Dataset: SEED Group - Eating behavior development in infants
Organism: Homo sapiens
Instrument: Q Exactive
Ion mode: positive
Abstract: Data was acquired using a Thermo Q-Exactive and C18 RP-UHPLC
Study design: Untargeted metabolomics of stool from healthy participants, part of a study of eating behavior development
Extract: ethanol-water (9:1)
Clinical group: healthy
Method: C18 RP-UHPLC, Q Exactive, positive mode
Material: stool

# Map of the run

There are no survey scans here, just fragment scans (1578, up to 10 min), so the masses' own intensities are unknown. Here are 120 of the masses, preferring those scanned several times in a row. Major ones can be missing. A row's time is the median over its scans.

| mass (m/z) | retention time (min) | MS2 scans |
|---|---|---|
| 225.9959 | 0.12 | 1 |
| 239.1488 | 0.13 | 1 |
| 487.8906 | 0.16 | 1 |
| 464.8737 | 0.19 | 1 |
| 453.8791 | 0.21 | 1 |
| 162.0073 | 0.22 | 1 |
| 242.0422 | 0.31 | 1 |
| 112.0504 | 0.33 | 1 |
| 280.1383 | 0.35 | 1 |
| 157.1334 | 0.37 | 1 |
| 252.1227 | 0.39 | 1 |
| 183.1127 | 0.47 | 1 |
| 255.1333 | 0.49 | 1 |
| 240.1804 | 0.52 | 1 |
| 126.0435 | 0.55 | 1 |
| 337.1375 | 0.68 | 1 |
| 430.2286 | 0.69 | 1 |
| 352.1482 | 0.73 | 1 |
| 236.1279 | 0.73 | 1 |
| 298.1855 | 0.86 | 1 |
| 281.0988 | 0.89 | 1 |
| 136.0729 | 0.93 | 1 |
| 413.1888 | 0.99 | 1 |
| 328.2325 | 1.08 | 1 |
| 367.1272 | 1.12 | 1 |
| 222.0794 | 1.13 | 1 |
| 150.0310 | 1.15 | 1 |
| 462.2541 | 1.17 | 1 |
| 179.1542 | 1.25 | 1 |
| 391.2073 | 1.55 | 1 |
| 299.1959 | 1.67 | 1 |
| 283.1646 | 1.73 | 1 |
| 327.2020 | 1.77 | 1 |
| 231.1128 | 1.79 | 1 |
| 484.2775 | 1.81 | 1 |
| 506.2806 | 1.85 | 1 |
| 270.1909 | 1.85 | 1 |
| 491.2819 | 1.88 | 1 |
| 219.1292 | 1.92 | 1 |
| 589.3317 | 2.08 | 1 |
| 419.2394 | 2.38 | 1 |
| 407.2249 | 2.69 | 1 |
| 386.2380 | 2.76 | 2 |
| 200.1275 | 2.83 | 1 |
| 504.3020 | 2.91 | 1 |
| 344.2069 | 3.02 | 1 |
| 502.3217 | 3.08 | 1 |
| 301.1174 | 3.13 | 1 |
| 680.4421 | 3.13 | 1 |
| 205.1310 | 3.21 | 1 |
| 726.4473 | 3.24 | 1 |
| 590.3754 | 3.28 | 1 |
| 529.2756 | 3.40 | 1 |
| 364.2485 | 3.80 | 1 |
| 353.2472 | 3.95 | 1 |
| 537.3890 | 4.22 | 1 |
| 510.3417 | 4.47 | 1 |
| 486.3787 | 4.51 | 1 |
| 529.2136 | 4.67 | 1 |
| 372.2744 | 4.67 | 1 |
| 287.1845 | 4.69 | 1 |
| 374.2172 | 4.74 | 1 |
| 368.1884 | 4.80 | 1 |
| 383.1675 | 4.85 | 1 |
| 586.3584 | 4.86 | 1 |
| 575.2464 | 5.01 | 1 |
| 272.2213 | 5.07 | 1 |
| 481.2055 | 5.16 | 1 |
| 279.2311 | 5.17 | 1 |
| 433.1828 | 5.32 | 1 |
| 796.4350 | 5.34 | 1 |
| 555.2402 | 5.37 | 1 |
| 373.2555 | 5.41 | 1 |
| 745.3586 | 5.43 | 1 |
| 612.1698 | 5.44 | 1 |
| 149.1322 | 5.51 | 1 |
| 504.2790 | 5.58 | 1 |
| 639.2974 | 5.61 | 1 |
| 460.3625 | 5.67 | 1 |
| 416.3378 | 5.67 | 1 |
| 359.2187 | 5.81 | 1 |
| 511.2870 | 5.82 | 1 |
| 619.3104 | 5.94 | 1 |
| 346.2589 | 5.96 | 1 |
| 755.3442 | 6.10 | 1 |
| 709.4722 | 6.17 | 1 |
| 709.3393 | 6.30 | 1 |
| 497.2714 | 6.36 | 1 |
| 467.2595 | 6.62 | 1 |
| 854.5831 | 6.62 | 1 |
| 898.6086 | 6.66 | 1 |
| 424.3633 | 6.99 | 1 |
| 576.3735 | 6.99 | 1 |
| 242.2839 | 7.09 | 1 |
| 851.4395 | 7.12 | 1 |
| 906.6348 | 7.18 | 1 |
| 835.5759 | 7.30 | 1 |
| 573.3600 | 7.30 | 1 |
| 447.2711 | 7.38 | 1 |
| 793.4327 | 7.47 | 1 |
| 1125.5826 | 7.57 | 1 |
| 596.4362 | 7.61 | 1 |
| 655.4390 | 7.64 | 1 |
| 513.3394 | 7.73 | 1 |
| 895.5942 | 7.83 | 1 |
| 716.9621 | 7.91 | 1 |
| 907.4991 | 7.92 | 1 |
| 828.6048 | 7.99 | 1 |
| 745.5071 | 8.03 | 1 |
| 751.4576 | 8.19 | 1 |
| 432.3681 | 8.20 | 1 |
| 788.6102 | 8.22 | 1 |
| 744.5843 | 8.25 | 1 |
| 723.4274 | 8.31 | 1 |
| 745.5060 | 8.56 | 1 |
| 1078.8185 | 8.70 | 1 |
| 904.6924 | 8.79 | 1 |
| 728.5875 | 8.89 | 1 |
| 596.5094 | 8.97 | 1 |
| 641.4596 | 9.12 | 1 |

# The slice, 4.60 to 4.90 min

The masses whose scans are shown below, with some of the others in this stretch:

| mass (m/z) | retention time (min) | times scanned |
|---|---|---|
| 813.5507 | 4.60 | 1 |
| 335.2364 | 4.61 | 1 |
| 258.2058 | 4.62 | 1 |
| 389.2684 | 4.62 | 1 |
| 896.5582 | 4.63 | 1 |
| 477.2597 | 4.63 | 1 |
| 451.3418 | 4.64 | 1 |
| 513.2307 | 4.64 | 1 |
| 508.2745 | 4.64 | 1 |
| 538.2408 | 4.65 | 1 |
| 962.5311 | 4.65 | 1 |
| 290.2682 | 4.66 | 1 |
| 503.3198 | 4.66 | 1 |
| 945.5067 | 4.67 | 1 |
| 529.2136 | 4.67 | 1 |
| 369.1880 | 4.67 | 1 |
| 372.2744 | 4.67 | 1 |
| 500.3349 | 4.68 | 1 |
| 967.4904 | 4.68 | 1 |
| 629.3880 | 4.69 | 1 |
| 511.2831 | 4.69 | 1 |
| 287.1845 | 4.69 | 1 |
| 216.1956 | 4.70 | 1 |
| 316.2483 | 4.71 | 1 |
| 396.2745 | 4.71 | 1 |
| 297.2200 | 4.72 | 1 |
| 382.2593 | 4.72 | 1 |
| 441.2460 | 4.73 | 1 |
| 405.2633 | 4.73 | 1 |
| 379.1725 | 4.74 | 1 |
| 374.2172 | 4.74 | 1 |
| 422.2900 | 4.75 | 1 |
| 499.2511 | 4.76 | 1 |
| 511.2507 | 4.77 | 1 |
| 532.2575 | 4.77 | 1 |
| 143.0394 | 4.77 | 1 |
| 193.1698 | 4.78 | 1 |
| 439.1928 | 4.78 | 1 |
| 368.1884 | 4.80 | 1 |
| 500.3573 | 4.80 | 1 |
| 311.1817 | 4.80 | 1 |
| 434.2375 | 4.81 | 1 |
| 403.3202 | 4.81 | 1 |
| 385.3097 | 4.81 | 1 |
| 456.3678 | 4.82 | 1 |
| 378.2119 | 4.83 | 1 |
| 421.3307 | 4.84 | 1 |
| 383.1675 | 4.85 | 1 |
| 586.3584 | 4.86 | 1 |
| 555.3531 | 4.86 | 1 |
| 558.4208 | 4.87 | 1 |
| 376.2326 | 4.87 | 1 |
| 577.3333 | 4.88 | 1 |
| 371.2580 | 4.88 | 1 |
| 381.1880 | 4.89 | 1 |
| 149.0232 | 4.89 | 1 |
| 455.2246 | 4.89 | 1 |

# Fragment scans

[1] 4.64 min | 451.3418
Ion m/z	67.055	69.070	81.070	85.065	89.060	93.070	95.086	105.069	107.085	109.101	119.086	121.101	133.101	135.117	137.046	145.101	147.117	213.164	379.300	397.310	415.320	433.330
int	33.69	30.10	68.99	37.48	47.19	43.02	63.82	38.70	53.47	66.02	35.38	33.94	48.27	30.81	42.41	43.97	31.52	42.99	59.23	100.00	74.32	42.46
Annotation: Mass differences fit H2O to 433.330, 2 H2O to 415.320, 3 H2O to 397.310. Low-mass fragments fit 147.117 C11H15+, 145.101 C11H13+, 137.046 C5H5N4O+, 135.117 C10H15+, 121.101 C9H13+, 119.086 C9H11+, 109.101 C8H13+, 107.085 C8H11+, 105.069 C8H9+, 95.086 C7H11+, 93.070 C7H9+, 89.060 C4H9O2+, 85.065 C5H9O+, 81.070 C6H9+, 69.070 C5H9+, 67.055 C5H7+. Often a marker: 89.060 (polyethylene glycol unit); isomers are possible. Formula: undetermined. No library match.

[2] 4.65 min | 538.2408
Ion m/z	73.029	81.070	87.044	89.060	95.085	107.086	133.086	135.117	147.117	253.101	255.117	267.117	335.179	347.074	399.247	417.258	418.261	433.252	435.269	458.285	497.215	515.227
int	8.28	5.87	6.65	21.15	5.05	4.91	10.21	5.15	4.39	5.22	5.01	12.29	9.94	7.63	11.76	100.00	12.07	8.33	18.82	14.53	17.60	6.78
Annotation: Mass differences fit SO3 to 458.285. Low-mass fragments fit 135.117 C10H15+, 95.085 C7H11+, 89.060 C4H9O2+, 87.044 C4H7O2+, 81.070 C6H9+, 73.029 C3H5O2+. Often a marker: 89.060 (polyethylene glycol unit); isomers are possible. Formula: undetermined. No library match.

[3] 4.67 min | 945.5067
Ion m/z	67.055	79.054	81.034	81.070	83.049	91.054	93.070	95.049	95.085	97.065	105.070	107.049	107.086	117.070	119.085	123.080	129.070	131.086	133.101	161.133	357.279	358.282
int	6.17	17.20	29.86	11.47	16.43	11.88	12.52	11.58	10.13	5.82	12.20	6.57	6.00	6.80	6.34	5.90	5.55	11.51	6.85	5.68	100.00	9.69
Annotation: Ion formula C48H81O14S2+; adduct and structure open. This scan alone may not settle the call. Confidence 0.95.
Peak assignments: 67.055 = C5H7+ | 79.054 = C6H7+ | 81.034 = C5H5O+ | 81.070 = C6H9+ | 83.049 = C5H7O+ | 91.054 = C7H7+ | 93.070 = C7H9+ | 95.049 = C6H7O+ | 95.085 = C7H11+ | 97.065 = C6H9O+ | 105.070 = C8H9+ | 107.049 = C7H7O+ | 107.086 = C8H11+ | 117.070 = C9H9+ | 119.085 = C9H11+ | 123.080 = C8H11O+ | 129.070 = C10H9+ | 131.086 = C10H11+ | 161.133 = C12H17+ | 357.279 = C24H37O2+
Structure candidates for C24H40O7S [2M+H]+, most likely first: 11% Ursodeoxycholic acid 3-sulfate, CC(CCC(=O)O)C1CCC2C3C(O)CC4CC(OS(=O)(=O)O)CCC4(C)C3CCC12C | 10% CC(CCC(=O)O)C1CCC2C3CCC4CC(OS(=O)(=O)O)CCC4(C)C3CC(O)C12C | 4% deoxycholic acid 12-sulfate, CC(CCC(=O)O)C1CCC2C3CCC4CC(O)CCC4(C)C3CC(OS(=O)(=O)O)C12C | 3% Chenodeoxycholic acid sulfate, CC(CCC(=O)O)C1CCC2C3C(OS(=O)(=O)O)CC4CC(O)CCC4(C)C3CCC12C | 72% other

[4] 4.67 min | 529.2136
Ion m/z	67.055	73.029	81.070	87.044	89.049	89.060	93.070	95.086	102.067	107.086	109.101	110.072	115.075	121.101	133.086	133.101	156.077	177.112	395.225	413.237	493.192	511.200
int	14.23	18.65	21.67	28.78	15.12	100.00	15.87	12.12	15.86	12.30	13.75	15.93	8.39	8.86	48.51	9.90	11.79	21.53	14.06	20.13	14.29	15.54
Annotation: Mass differences fit 2 H2O to 493.192. Candidate ion formulas, none certain: C21H37O15+ 0.82. Top candidate: [M+H]+ of C21H36O15. If C21H37O15+: fragment formulas: 511.200 C21H35O14+, 493.192 C21H33O13+, 413.237 C18H37O10+, 177.112 C8H17O4+, 121.101 C9H13+, 115.075 C6H11O2+, 109.101 C8H13+, 107.086 C8H11+, 95.086 C7H11+, 93.070 C7H9+, 89.060 C4H9O2+, 87.044 C4H7O2+, 81.070 C6H9+, 73.029 C3H5O2+, 67.055 C5H7+. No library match.

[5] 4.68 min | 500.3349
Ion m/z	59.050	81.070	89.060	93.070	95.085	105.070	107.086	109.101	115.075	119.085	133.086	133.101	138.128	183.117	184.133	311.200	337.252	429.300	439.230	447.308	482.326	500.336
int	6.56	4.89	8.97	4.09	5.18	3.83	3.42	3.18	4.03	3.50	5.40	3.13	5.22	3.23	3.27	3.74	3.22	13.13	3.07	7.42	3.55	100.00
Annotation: Mass differences fit H2O to 482.326. Low-mass fragments fit 138.128 C9H16N+, 119.085 C9H11+, 115.075 C6H11O2+, 109.101 C8H13+, 107.086 C8H11+, 105.070 C8H9+, 95.085 C7H11+, 93.070 C7H9+, 89.060 C4H9O2+, 81.070 C6H9+, 59.050 C3H7O+. Often a marker: 89.060 (polyethylene glycol unit); isomers are possible. Formula: undetermined. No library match.

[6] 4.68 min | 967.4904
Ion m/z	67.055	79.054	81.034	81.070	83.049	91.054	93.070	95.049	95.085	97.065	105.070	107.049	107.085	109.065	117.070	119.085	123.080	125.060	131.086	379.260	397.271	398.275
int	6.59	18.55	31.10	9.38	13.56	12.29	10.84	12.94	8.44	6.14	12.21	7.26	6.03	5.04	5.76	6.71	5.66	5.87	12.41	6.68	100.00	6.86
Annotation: [2M+Na]+ of C24H40O7S; a weak lead is CC(CCC(=O)O)C1CCC2C3CCC4CC(OS(=O)(=O)O)CCC4(C)C3CC(O)C12C or something close to it. Another ion of the same compound would help confirm this. Confidence 0.54.
Peak assignments: 67.055 = C5H7+ | 79.054 = C6H7+ | 81.034 = C5H5O+ | 81.070 = C6H9+ | 83.049 = C5H7O+ | 91.054 = C7H7+ | 93.070 = C7H9+ | 95.049 = C6H7O+ | 95.085 = C7H11+ | 97.065 = C6H9O+ | 105.070 = C8H9+ | 107.049 = C7H7O+ | 107.085 = C8H11+ | 109.065 = C7H9O+ | 117.070 = C9H9+ | 119.085 = C9H11+ | 123.080 = C8H11O+ | 125.060 = C7H9O2+ | 131.086 = C10H11+ | 379.260 = C24H36NaO2+ | 397.271 = C24H38NaO3+

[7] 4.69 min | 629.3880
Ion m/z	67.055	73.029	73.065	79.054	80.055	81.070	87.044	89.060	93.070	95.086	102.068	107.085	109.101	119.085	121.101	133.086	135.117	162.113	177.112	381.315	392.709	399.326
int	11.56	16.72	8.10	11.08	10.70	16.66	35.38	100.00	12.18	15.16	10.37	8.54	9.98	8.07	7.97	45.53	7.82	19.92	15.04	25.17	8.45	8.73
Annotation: C33H57O11+; most likely C33H56O11 as [M+H]+. No structure assigned. Confidence 0.85. Likely class: Steroids and steroid derivatives.
Peak assignments: 67.055 = C5H7+ | 73.029 = C3H5O2+ | 73.065 = C4H9O+ | 79.054 = C6H7+ | 81.070 = C6H9+ | 87.044 = C4H7O2+ | 89.060 = C4H9O2+ | 93.070 = C7H9+ | 95.086 = C7H11+ | 107.085 = C8H11+ | 109.101 = C8H13+ | 119.085 = C9H11+ | 121.101 = C9H13+ | 135.117 = C10H15+ | 177.112 = C8H17O4+ | 399.326 = C27H43O2+

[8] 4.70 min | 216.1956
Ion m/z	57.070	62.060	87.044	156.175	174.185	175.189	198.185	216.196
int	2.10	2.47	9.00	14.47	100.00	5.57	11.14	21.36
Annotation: Ion formula C12H26NO2+; adduct and structure open. Confidence 1.00. Likely class: Carboxylic acids and derivatives.
Peak assignments: 87.044 = C4H7O2+ | 156.175 = C10H22N+ loss of C2H4O2 | 174.185 = C10H24NO+ loss of C2H2O | 198.185 = C12H24NO+ loss of H2O | 216.196 = C12H26NO2+ (precursor)

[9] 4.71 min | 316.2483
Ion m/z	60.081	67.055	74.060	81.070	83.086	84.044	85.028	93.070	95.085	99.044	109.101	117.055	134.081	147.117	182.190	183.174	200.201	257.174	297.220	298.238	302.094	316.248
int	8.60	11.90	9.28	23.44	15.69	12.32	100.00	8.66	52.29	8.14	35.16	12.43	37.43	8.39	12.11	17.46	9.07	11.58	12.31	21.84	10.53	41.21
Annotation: Lipid: CAR 10:0 (C17H33NO4, [M+H]+).
Peak assignments: 60.081 = C3H10N+ | 67.055 = C5H7+ | 74.060 = C3H8NO+ | 81.070 = C6H9+ | 83.086 = C6H11+ | 84.044 = C4H6NO+ | 85.028 = C4H5O2+ | 93.070 = C7H9+ | 95.085 = C7H11+ | 99.044 = C5H7O2+ | 109.101 = C8H13+ | 117.055 = C5H9O3+ | 134.081 = C5H12NO3+ | 147.117 = C11H15+ | 182.190 = C12H24N+ | 183.174 = C12H23O+ | 200.201 = C12H26NO+ | 257.174 = C14H25O4+ loss of C3H9N | 298.238 = C17H32NO3+ loss of H2O | 316.248 = C17H34NO4+ (precursor)

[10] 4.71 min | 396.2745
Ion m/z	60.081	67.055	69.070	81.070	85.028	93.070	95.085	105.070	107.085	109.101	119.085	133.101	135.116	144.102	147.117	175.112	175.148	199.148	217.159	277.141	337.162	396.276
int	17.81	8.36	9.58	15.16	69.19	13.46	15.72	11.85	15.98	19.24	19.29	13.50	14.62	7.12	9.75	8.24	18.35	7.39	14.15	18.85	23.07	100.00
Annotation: CAR 15:3;O, C22H37NO5, [M+H]+; acylcarnitine by its class-specific fragments.
Peak assignments: 60.081 = C3H10N+ | 67.055 = C5H7+ | 69.070 = C5H9+ | 81.070 = C6H9+ | 85.028 = C4H5O2+ | 93.070 = C7H9+ | 95.085 = C7H11+ | 105.070 = C8H9+ | 107.085 = C8H11+ | 109.101 = C8H13+ | 119.085 = C9H11+ | 135.116 = C10H15+ | 144.102 = C7H14NO2+ | 147.117 = C11H15+ | 175.112 = C12H15O+ | 175.148 = C13H19+ | 199.148 = C15H19+ | 217.159 = C15H21O+ | 396.276 = C22H38NO5+ (precursor)

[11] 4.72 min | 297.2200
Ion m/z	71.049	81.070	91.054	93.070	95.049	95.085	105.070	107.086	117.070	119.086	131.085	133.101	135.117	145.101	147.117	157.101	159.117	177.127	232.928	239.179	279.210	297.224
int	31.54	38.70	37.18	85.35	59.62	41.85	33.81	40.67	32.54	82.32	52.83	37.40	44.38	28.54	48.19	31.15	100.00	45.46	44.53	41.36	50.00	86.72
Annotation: Mass differences fit H2O to 279.210. Low-mass fragments fit 159.117 C12H15+, 157.101 C12H13+, 147.117 C11H15+, 145.101 C11H13+, 135.117 C10H15+, 131.085 C10H11+, 119.086 C9H11+, 117.070 C9H9+, 107.086 C8H11+, 105.070 C8H9+, 95.085 C7H11+, 95.049 C6H7O+, 93.070 C7H9+, 91.054 C7H7+, 81.070 C6H9+, 71.049 C4H7O+. Often a marker: 91.054 (benzyl or tropylium); isomers are possible. Formula: undetermined. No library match.

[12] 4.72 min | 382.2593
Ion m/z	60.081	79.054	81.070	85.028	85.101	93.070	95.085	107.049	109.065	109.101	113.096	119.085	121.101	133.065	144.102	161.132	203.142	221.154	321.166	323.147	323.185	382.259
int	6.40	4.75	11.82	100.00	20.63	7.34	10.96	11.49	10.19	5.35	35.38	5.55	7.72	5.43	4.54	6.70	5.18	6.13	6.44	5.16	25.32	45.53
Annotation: [M+H]+ of CAR 14:3;O, C21H35NO5 (rule-based lipid annotation).
Peak assignments: 60.081 = C3H10N+ | 79.054 = C6H7+ | 81.070 = C6H9+ | 85.028 = C4H5O2+ | 85.101 = C6H13+ | 93.070 = C7H9+ | 95.085 = C7H11+ | 107.049 = C7H7O+ | 109.065 = C7H9O+ | 109.101 = C8H13+ | 113.096 = C7H13O+ | 119.085 = C9H11+ | 121.101 = C9H13+ | 133.065 = C9H9O+ | 144.102 = C7H14NO2+ | 161.132 = C12H17+ | 203.142 = C14H19O+ | 221.154 = C14H21O2+ | 323.185 = C18H27O5+ loss of C3H9N | 382.259 = C21H36NO5+ (precursor)

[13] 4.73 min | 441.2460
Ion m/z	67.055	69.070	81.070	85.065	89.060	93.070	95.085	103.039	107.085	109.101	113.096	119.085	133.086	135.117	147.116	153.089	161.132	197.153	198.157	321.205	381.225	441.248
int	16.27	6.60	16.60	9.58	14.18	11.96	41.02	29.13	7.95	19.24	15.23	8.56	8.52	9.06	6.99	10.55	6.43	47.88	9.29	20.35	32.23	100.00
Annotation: Mass differences fit C2H4O2 to 381.225. Low-mass fragments fit 161.132 C12H17+, 147.116 C11H15+, 135.117 C10H15+, 119.085 C9H11+, 113.096 C7H13O+, 109.101 C8H13+, 107.085 C8H11+, 103.039 C4H7O3+, 95.085 C7H11+, 93.070 C7H9+, 89.060 C4H9O2+, 85.065 C5H9O+, 81.070 C6H9+, 69.070 C5H9+, 67.055 C5H7+. Often a marker: 89.060 (polyethylene glycol unit); isomers are possible. Formula: undetermined. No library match.

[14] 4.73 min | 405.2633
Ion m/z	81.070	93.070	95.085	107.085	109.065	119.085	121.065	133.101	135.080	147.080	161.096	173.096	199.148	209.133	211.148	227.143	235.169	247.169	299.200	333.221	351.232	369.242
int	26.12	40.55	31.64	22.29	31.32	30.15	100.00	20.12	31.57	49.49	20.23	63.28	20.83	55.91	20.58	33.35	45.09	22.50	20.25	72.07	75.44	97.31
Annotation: C24H37O5+; most likely C24H36O5 as [M+H]+. No structure assigned. Confidence 0.85. Likely class: Steroids and steroid derivatives. This scan alone may not settle the call.
Peak assignments: 81.070 = C6H9+ | 93.070 = C7H9+ | 95.085 = C7H11+ | 107.085 = C8H11+ | 109.065 = C7H9O+ | 119.085 = C9H11+ | 121.065 = C8H9O+ | 135.080 = C9H11O+ | 147.080 = C10H11O+ | 161.096 = C11H13O+ | 173.096 = C12H13O+ | 199.148 = C15H19+ | 209.133 = C16H17+ | 211.148 = C16H19+ | 227.143 = C16H19O+ | 235.169 = C15H23O2+ | 247.169 = C16H23O2+ | 299.200 = C20H27O2+ | 333.221 = C24H29O+ | 351.232 = C24H31O2+ loss of 3 H2O | 369.242 = C24H33O3+ loss of 2 H2O
Structure candidates for C24H36O5 [M+H]+, most likely first: 7% 3alpha-Hydroxy-11,12-dioxo-5beta-cholan-24-oic Acid, CC(CCC(=O)O)C1CCC2C3CCC4CC(O)CCC4(C)C3C(=O)C(=O)C12C | 4% 7beta-hydroxy-3,12-dioxo-5beta-cholan-24-oate, CC(CCC(=O)O)C1CCC2C3C(O)CC4CC(=O)CCC4(C)C3CC(=O)C12C | 3% 3alpha-Hydroxy-1,7-dioxo-5beta-cholan-24-oic Acid, CC(CCC(=O)O)C1CCC2C3C(=O)CC4CC(O)CC(=O)C4(C)C3CCC12C | 86% other

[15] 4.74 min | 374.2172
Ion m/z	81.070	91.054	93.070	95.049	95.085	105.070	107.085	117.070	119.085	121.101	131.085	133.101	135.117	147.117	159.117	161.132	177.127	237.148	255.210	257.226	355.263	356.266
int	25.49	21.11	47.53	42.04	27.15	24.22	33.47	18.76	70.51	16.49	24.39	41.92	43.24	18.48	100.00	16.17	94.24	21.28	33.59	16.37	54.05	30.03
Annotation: C18H32NO7+; most likely C18H28O7 as [M+NH4]+. No structure assigned. Confidence 0.95.
Peak assignments: 81.070 = C6H9+ | 91.054 = C7H7+ | 93.070 = C7H9+ | 95.049 = C6H7O+ | 95.085 = C7H11+ | 105.070 = C8H9+ | 107.085 = C8H11+ | 117.070 = C9H9+ | 119.085 = C9H11+ | 121.101 = C9H13+ | 131.085 = C10H11+ | 135.117 = C10H15+ | 147.117 = C11H15+ | 159.117 = C12H15+ | 161.132 = C12H17+ | 177.127 = C12H17O+ | 237.148 = C14H21O3+

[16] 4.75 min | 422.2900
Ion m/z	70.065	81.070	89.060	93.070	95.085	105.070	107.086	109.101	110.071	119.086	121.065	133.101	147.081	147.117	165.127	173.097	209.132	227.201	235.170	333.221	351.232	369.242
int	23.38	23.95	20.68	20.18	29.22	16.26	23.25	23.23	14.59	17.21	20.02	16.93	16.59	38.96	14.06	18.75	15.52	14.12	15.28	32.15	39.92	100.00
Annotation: Comes out with scan 14, and the two masses fit one molecule, C24H36O5, as [M+H]+ there and [M+NH4]+ here. That would make the ion C24H40NO5+.
Peak assignments: 81.070 = C6H9+ | 93.070 = C7H9+ | 95.085 = C7H11+ | 105.070 = C8H9+ | 107.086 = C8H11+ | 109.101 = C8H13+ | 119.086 = C9H11+ | 121.065 = C8H9O+ | 147.081 = C10H11O+ | 147.117 = C11H15+ | 165.127 = C11H17O+ | 173.097 = C12H13O+ | 209.132 = C16H17+ | 227.201 = C14H27O2+ | 235.170 = C15H23O2+ | 333.221 = C24H29O+ | 351.232 = C24H31O2+ | 369.242 = C24H33O3+ loss of 2 H2O + NH3

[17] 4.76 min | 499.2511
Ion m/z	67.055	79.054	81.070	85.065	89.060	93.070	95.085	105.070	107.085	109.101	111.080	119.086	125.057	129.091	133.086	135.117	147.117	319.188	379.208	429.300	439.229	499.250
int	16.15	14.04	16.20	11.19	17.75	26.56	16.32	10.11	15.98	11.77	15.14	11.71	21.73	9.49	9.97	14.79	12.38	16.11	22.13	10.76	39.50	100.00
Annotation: Tentative composition C23H40NaO10+. Confidence 0.59.
Peak assignments: 67.055 = C5H7+ | 79.054 = C6H7+ | 81.070 = C6H9+ | 85.065 = C5H9O+ | 89.060 = C4H9O2+ | 93.070 = C7H9+ | 95.085 = C7H11+ | 105.070 = C8H9+ | 107.085 = C8H11+ | 109.101 = C8H13+ | 111.080 = C7H11O+ | 119.086 = C9H11+ | 125.057 = C5H10NaO2+ | 129.091 = C7H13O2+ | 135.117 = C10H15+ | 147.117 = C11H15+ | 319.188 = C17H28NaO4+ | 379.208 = C19H32NaO6+ | 439.229 = C21H36NaO8+ loss of C2H4O2 | 499.250 = C23H40NaO10+ (precursor)

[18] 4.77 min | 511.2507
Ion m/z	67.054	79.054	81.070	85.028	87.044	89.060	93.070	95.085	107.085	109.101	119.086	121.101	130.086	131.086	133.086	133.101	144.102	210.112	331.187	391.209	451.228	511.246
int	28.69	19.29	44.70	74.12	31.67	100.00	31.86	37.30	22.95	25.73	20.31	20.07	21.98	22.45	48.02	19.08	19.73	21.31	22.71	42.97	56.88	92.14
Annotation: Mass differences fit C6H12O6 to 331.187. Low-mass fragments fit 131.086 C10H11+, 130.086 C6H12NO2+, 121.101 C9H13+, 119.086 C9H11+, 109.101 C8H13+, 107.085 C8H11+, 95.085 C7H11+, 93.070 C7H9+, 89.060 C4H9O2+, 87.044 C4H7O2+, 85.028 C4H5O2+, 81.070 C6H9+, 79.054 C6H7+, 67.054 C5H7+. Often a marker: 89.060 (polyethylene glycol unit); isomers are possible. Candidate ion formulas, none certain: C21H39N2O12+ 0.21. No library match.

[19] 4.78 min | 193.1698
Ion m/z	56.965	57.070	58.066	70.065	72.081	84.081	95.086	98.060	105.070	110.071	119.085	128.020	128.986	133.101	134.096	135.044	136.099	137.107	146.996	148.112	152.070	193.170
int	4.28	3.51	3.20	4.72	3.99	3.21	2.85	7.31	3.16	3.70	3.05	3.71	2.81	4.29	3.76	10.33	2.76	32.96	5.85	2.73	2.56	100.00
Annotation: Tentative composition C12H21N2+. Confidence 0.73.
Peak assignments: 57.070 = C4H9+ | 58.066 = C3H8N+ | 70.065 = C4H8N+ | 72.081 = C4H10N+ | 84.081 = C5H10N+ | 95.086 = C7H11+ loss of C5H10N2 | 105.070 = C8H9+ loss of C4H12N2 | 119.085 = C9H11+ loss of C3H10N2 | 134.096 = C9H12N+ loss of C3H9N | 137.107 = C8H13N2+ loss of C4H8 | 148.112 = C10H14N+ loss of C2H7N | 193.170 = C12H21N2+ (precursor)

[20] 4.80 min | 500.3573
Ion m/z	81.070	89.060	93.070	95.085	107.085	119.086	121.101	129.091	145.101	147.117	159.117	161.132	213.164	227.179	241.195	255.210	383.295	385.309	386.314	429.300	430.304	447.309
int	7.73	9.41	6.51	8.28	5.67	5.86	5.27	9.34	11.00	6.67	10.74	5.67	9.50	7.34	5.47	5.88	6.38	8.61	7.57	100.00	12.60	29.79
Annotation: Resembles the [M+NH4]+ spectrum of trihydroxycholestanoic acid (CC(CCCC(C)C1CCC2C3C(O)CC4CC(O)CCC4(C)C3CC(O)C12C)C(=O)O, m/z 468.3684); the precursor differs by +O2. 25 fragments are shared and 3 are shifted. Ion C27H50NO7+, neutral C27H46O7. Reads as two more oxygens. Treat the relationship as a lead only.
Peak assignments: 81.070 = C6H9+ | 93.070 = C7H9+ | 95.085 = C7H11+ | 107.085 = C8H11+ | 119.086 = C9H11+ | 121.101 = C9H13+ | 129.091 = C7H13O2+ | 145.101 = C11H13+ | 147.117 = C11H15+ | 159.117 = C12H15+ | 161.132 = C12H17+ | 213.164 = C16H21+ | 227.179 = C17H23+ | 241.195 = C18H25+ | 255.210 = C19H27+ | 429.300 = C27H41O4+ | 447.309 = C27H43O5+ loss of 2 H2O + NH3

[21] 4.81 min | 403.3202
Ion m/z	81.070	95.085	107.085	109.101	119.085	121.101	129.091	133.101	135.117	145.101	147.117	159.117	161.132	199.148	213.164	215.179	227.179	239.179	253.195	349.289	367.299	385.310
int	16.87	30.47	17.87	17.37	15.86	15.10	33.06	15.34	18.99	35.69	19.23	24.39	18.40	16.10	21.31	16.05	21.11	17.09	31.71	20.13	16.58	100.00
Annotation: Ion formula C26H43O3+; adduct and structure open. Confidence 1.00. Likely class: Steroids and steroid derivatives.
Peak assignments: 81.070 = C6H9+ | 95.085 = C7H11+ | 107.085 = C8H11+ | 109.101 = C8H13+ | 119.085 = C9H11+ | 121.101 = C9H13+ | 129.091 = C7H13O2+ | 135.117 = C10H15+ | 145.101 = C11H13+ | 147.117 = C11H15+ | 159.117 = C12H15+ | 161.132 = C12H17+ | 199.148 = C15H19+ | 213.164 = C16H21+ | 215.179 = C16H23+ | 227.179 = C17H23+ | 349.289 = C26H37+ loss of 3 H2O | 367.299 = C26H39O+ loss of 2 H2O | 385.310 = C26H41O2+ loss of H2O

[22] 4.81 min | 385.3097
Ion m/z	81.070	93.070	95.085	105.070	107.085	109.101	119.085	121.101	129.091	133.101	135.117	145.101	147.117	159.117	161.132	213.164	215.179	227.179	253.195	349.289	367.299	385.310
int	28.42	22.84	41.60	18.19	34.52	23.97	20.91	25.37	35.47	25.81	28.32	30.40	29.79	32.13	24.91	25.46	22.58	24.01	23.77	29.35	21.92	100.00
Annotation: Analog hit: 24-oxocholesterol (LMST01010133) | CC(C)C(=O)CCC(C)C1CCC2C3CC=C4CC(O)CCC4(C)C3CCC12C | [M+H-H2O]+ | delta +1.9793 | +O -CH2. 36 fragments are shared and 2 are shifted. That gives C26H41O2+. Treat the relationship as a lead only.
Peak assignments: 81.070 = C6H9+ | 93.070 = C7H9+ | 95.085 = C7H11+ | 105.070 = C8H9+ | 107.085 = C8H11+ | 109.101 = C8H13+ | 119.085 = C9H11+ | 121.101 = C9H13+ | 129.091 = C7H13O2+ | 135.117 = C10H15+ | 145.101 = C11H13+ | 147.117 = C11H15+ | 159.117 = C12H15+ | 161.132 = C12H17+ | 213.164 = C16H21+ | 215.179 = C16H23+ | 253.195 = C19H25+ | 367.299 = C26H39O+ loss of H2O | 385.310 = C26H41O2+ (precursor)

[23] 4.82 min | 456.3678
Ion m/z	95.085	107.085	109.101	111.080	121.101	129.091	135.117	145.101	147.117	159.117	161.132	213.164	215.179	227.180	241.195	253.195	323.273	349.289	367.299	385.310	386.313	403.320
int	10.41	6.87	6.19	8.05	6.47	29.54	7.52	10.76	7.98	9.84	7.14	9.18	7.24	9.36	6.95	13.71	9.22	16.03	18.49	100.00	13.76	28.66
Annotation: [M+NH4]+ of C26H46O5; a weak lead is CC(O)C(O)CCC(C)C1CCC2C3C(O)CC4CC(O)CCC4(C)C3CC(O)C12C or something close to it. Confidence 0.52. Likely class: Steroids and steroid derivatives.
Peak assignments: 95.085 = C7H11+ | 107.085 = C8H11+ | 109.101 = C8H13+ | 111.080 = C7H11O+ | 121.101 = C9H13+ | 129.091 = C7H13O2+ | 135.117 = C10H15+ | 145.101 = C11H13+ | 147.117 = C11H15+ | 159.117 = C12H15+ | 161.132 = C12H17+ | 213.164 = C16H21+ | 215.179 = C16H23+ | 227.180 = C17H23+ | 241.195 = C18H25+ | 323.273 = C24H35+ | 367.299 = C26H39O+ | 385.310 = C26H41O2+ | 403.320 = C26H43O3+ loss of 2 H2O + NH3
Structure candidates for C26H46O5 [M+NH4]+, most likely first: 22% CC(O)C(O)CCC(C)C1CCC2C3C(O)CC4CC(O)CCC4(C)C3CC(O)C12C | 13% CC(CCC(O)CCO)C1CCC2C3C(O)CC4CC(O)CCC4(C)C3CC(O)C12C | 65% other

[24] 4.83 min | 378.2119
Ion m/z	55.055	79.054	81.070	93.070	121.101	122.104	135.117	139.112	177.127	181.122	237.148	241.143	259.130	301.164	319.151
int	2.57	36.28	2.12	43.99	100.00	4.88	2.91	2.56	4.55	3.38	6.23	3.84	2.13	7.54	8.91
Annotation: C17H32NO8+; most likely C17H28O8 as [M+NH4]+. No structure assigned. Confidence 0.99. Likely class: Carboxylic acids and derivatives.
Peak assignments: 79.054 = C6H7+ | 93.070 = C7H9+ | 121.101 = C9H13+ | 177.127 = C12H17O+ | 237.148 = C14H21O3+ | 301.164 = C15H25O6+ loss of C2H7NO2
Structure candidates for C17H28O8 [M+NH4]+, most likely first: 21% 4,6,8-triacetyloxynonan-2-yl acetate, CC(=O)OC(C)CC(CC(CC(C)OC(C)=O)OC(C)=O)OC(C)=O | 14% [5-acetyloxy-3,3-bis(2-acetyloxyethyl)pentyl] acetate, CC(=O)OCCC(CCOC(C)=O)(CCOC(C)=O)CCOC(C)=O | 6% [(2R,3R,4R,5S)-3,4,5-triacetyloxynonan-2-yl] acetate, CCCCC(OC(C)=O)C(OC(C)=O)C(OC(C)=O)C(C)OC(C)=O | 59% other

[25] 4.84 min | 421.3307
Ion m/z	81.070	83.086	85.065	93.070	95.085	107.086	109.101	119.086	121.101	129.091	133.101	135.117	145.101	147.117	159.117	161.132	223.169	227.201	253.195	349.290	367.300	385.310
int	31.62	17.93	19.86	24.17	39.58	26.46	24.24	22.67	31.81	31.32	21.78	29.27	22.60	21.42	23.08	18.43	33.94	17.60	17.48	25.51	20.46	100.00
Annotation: Comes out with scan 23, and together they fit one molecule, C26H46O5, as [M+NH4]+ there and [M+H-H2O]+ here. The ion is then C26H45O4+.
Peak assignments: 81.070 = C6H9+ | 83.086 = C6H11+ | 85.065 = C5H9O+ | 93.070 = C7H9+ | 95.085 = C7H11+ | 107.086 = C8H11+ | 109.101 = C8H13+ | 119.086 = C9H11+ | 121.101 = C9H13+ | 135.117 = C10H15+ | 145.101 = C11H13+ | 147.117 = C11H15+ | 159.117 = C12H15+ | 161.132 = C12H17+ | 349.290 = C26H37+ | 367.300 = C26H39O+ loss of 3 H2O | 385.310 = C26H41O2+ loss of 2 H2O

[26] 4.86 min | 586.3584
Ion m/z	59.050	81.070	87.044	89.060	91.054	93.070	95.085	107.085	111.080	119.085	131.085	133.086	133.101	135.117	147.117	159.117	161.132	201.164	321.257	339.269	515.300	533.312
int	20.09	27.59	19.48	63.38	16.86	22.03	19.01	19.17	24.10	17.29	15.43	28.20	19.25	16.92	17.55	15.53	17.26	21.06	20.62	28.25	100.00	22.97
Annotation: Tentative composition C30H52NO10+. Confidence 0.83.
Peak assignments: 59.050 = C3H7O+ | 81.070 = C6H9+ | 87.044 = C4H7O2+ | 89.060 = C4H9O2+ | 91.054 = C7H7+ | 93.070 = C7H9+ | 95.085 = C7H11+ | 107.085 = C8H11+ | 111.080 = C7H11O+ | 119.085 = C9H11+ | 131.085 = C10H11+ | 135.117 = C10H15+ | 147.117 = C11H15+ | 159.117 = C12H15+ | 161.132 = C12H17+ | 201.164 = C15H21+ | 321.257 = C24H33+ | 515.300 = C30H43O7+ | 533.312 = C30H45O8+ loss of 2 H2O + NH3
Structure candidates for C30H48O10 [M+NH4]+, most likely first: 31% chenodeoxycholoyl-24-O-(beta-glucuronate), CC(CCC(=O)OC1OC(C(=O)O)C(O)C(O)C1O)C1CCC2C3C(O)CC4CC(O)CCC4(C)C3CCC12C | 16% deoxycholoyl-24-O-(beta-glucuronate), CC(CCC(=O)OC1OC(C(=O)O)C(O)C(O)C1O)C1CCC2C3CCC4CC(O)CCC4(C)C3CC(O)C12C | 13% hyodeoxycholoyl-24-O-(beta-glucuronate), CC(CCC(=O)OC1OC(C(=O)O)C(O)C(O)C1O)C1CCC2C3CC(O)C4CC(O)CCC4(C)C3CCC12C | 40% other

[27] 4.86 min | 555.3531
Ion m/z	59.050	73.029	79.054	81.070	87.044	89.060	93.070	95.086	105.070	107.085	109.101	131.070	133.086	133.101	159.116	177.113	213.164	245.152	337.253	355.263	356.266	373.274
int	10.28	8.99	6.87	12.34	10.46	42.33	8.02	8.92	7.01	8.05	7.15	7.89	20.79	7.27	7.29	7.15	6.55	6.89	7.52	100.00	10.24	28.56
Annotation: C30H51O9+; most likely C30H50O9 as [M+H]+. No structure assigned. Confidence 0.94. Likely class: Steroids and steroid derivatives.
Peak assignments: 59.050 = C3H7O+ | 73.029 = C3H5O2+ | 79.054 = C6H7+ | 81.070 = C6H9+ | 87.044 = C4H7O2+ | 89.060 = C4H9O2+ | 93.070 = C7H9+ | 95.086 = C7H11+ | 105.070 = C8H9+ | 107.085 = C8H11+ | 109.101 = C8H13+ | 131.070 = C6H11O3+ | 159.116 = C12H15+ | 177.113 = C8H17O4+ | 213.164 = C16H21+ | 373.274 = C24H37O3+

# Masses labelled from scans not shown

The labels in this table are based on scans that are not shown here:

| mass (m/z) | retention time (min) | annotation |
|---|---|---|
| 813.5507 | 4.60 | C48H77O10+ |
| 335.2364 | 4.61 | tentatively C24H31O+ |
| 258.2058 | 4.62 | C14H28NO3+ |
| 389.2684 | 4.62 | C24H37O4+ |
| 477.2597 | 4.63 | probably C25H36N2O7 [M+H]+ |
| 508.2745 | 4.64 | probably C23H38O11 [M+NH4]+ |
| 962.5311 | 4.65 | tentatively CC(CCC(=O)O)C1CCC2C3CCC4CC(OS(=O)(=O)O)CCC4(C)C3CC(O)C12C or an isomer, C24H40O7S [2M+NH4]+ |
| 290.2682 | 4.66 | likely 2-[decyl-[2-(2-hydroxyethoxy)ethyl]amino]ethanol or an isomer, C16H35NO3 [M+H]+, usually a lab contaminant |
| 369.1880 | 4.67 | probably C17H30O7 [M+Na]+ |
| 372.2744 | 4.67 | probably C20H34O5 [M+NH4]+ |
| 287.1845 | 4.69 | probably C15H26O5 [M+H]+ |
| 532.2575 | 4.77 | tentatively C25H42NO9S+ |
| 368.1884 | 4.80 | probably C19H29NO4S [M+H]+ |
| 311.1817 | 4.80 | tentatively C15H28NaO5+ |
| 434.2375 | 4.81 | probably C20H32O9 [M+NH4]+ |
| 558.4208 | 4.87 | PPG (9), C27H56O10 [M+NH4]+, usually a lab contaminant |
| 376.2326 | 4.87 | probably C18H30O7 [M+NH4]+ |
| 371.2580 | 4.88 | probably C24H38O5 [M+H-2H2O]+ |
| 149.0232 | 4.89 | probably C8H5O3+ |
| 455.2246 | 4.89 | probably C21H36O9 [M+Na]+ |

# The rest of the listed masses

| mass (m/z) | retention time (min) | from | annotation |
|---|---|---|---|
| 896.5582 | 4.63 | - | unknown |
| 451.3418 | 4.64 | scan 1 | unknown |
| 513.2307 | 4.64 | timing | probably [M+Na]+ of the molecule that gives 508.2745 (C23H38O11) |
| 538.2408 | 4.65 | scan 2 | unknown |
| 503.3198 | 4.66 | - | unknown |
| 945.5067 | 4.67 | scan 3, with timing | probably [2M+H]+ of the molecule that gives 967.4904 (C24H40O7S) |
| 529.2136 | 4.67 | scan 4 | unknown |
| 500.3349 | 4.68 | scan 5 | unknown |
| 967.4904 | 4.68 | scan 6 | tentatively CC(CCC(=O)O)C1CCC2C3CCC4CC(OS(=O)(=O)O)CCC4(C)C3CC(O)C12C or an isomer, C24H40O7S [2M+Na]+ |
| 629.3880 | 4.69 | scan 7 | probably C33H56O11 [M+H]+ |
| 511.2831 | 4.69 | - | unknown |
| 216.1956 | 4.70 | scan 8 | C12H26NO2+ |
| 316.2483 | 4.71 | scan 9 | CAR 10:0, C17H33NO4 [M+H]+ |
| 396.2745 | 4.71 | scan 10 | CAR 15:3;O, C22H37NO5 [M+H]+ |
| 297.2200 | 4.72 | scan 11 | unknown |
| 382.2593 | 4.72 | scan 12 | CAR 14:3;O, C21H35NO5 [M+H]+ |
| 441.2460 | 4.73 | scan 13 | unknown |
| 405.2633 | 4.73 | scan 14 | probably C24H36O5 [M+H]+ |
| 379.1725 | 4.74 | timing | probably [M+Na]+ of the molecule that gives 374.2172 (C18H28O7) |
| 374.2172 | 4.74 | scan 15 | probably C18H28O7 [M+NH4]+ |
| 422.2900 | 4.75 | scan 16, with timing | probably [M+NH4]+ of the molecule that gives 405.2633 (C24H36O5) |
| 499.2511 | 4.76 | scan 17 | tentatively C23H40NaO10+ |
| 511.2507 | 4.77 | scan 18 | unknown |
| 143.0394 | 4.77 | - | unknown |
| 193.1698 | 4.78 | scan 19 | tentatively C12H21N2+ |
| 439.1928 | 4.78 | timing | probably [M+Na]+ of the molecule that gives 434.2375 (C20H32O9) |
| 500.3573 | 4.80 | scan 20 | probably C27H46O7 [M+NH4]+ |
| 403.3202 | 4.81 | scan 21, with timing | probably [M+H-2H2O]+ of the molecule that gives 456.3678 (C26H46O5) |
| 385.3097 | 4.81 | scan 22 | C26H41O2+ |
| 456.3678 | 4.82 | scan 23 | tentatively CC(O)C(O)CCC(C)C1CCC2C3C(O)CC4CC(O)CCC4(C)C3CC(O)C12C or an isomer, C26H46O5 [M+NH4]+ |
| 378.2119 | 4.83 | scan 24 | probably C17H28O8 [M+NH4]+ |
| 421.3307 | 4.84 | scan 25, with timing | probably [M+H-H2O]+ of the molecule that gives 456.3678 (C26H46O5) |
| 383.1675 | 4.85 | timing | probably [M+Na]+ of the molecule that gives 378.2119 (C17H28O8) |
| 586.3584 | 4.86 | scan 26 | tentatively C30H52NO10+ |
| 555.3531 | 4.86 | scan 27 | probably C30H50O9 [M+H]+ |
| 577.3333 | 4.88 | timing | probably [M+Na]+ of the molecule that gives 555.3531 (C30H50O9) |
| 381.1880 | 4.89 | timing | probably [M+Na]+ of the molecule that gives 376.2326 (C18H30O7) |

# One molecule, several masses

- At 4.64 min, 2 masses probably come from one molecule, C23H38O11: 508.2745 [M+NH4]+ and 513.2307 [M+Na]+.
- At 4.68 min, 2 masses probably come from one molecule, tentatively CC(CCC(=O)O)C1CCC2C3CCC4CC(OS(=O)(=O)O)CCC4(C)C3CC(O)C12C or an isomer (C24H40O7S): 967.4904 [2M+Na]+ and 945.5067 [2M+H]+.
- At 4.73 min, 2 masses probably come from one molecule, C24H36O5: 405.2633 [M+H]+ and 422.2900 [M+NH4]+.
- At 4.74 min, 2 masses probably come from one molecule, C18H28O7: 374.2172 [M+NH4]+ and 379.1725 [M+Na]+.
- At 4.81 min, 2 masses probably come from one molecule, C20H32O9: 434.2375 [M+NH4]+ and 439.1928 [M+Na]+.
- At 4.82 min, 3 masses probably come from one molecule, tentatively CC(O)C(O)CCC(C)C1CCC2C3C(O)CC4CC(O)CCC4(C)C3CC(O)C12C or an isomer (C26H46O5): 456.3678 [M+NH4]+, 421.3307 [M+H-H2O]+ and 403.3202 [M+H-2H2O]+.
- At 4.83 min, 2 masses probably come from one molecule, C17H28O8: 378.2119 [M+NH4]+ and 383.1675 [M+Na]+.
- At 4.86 min, 2 masses probably come from one molecule, C30H50O9: 555.3531 [M+H]+ and 577.3333 [M+Na]+.
- At 4.87 min, 2 masses probably come from one molecule, C18H30O7: 376.2326 [M+NH4]+ and 381.1880 [M+Na]+.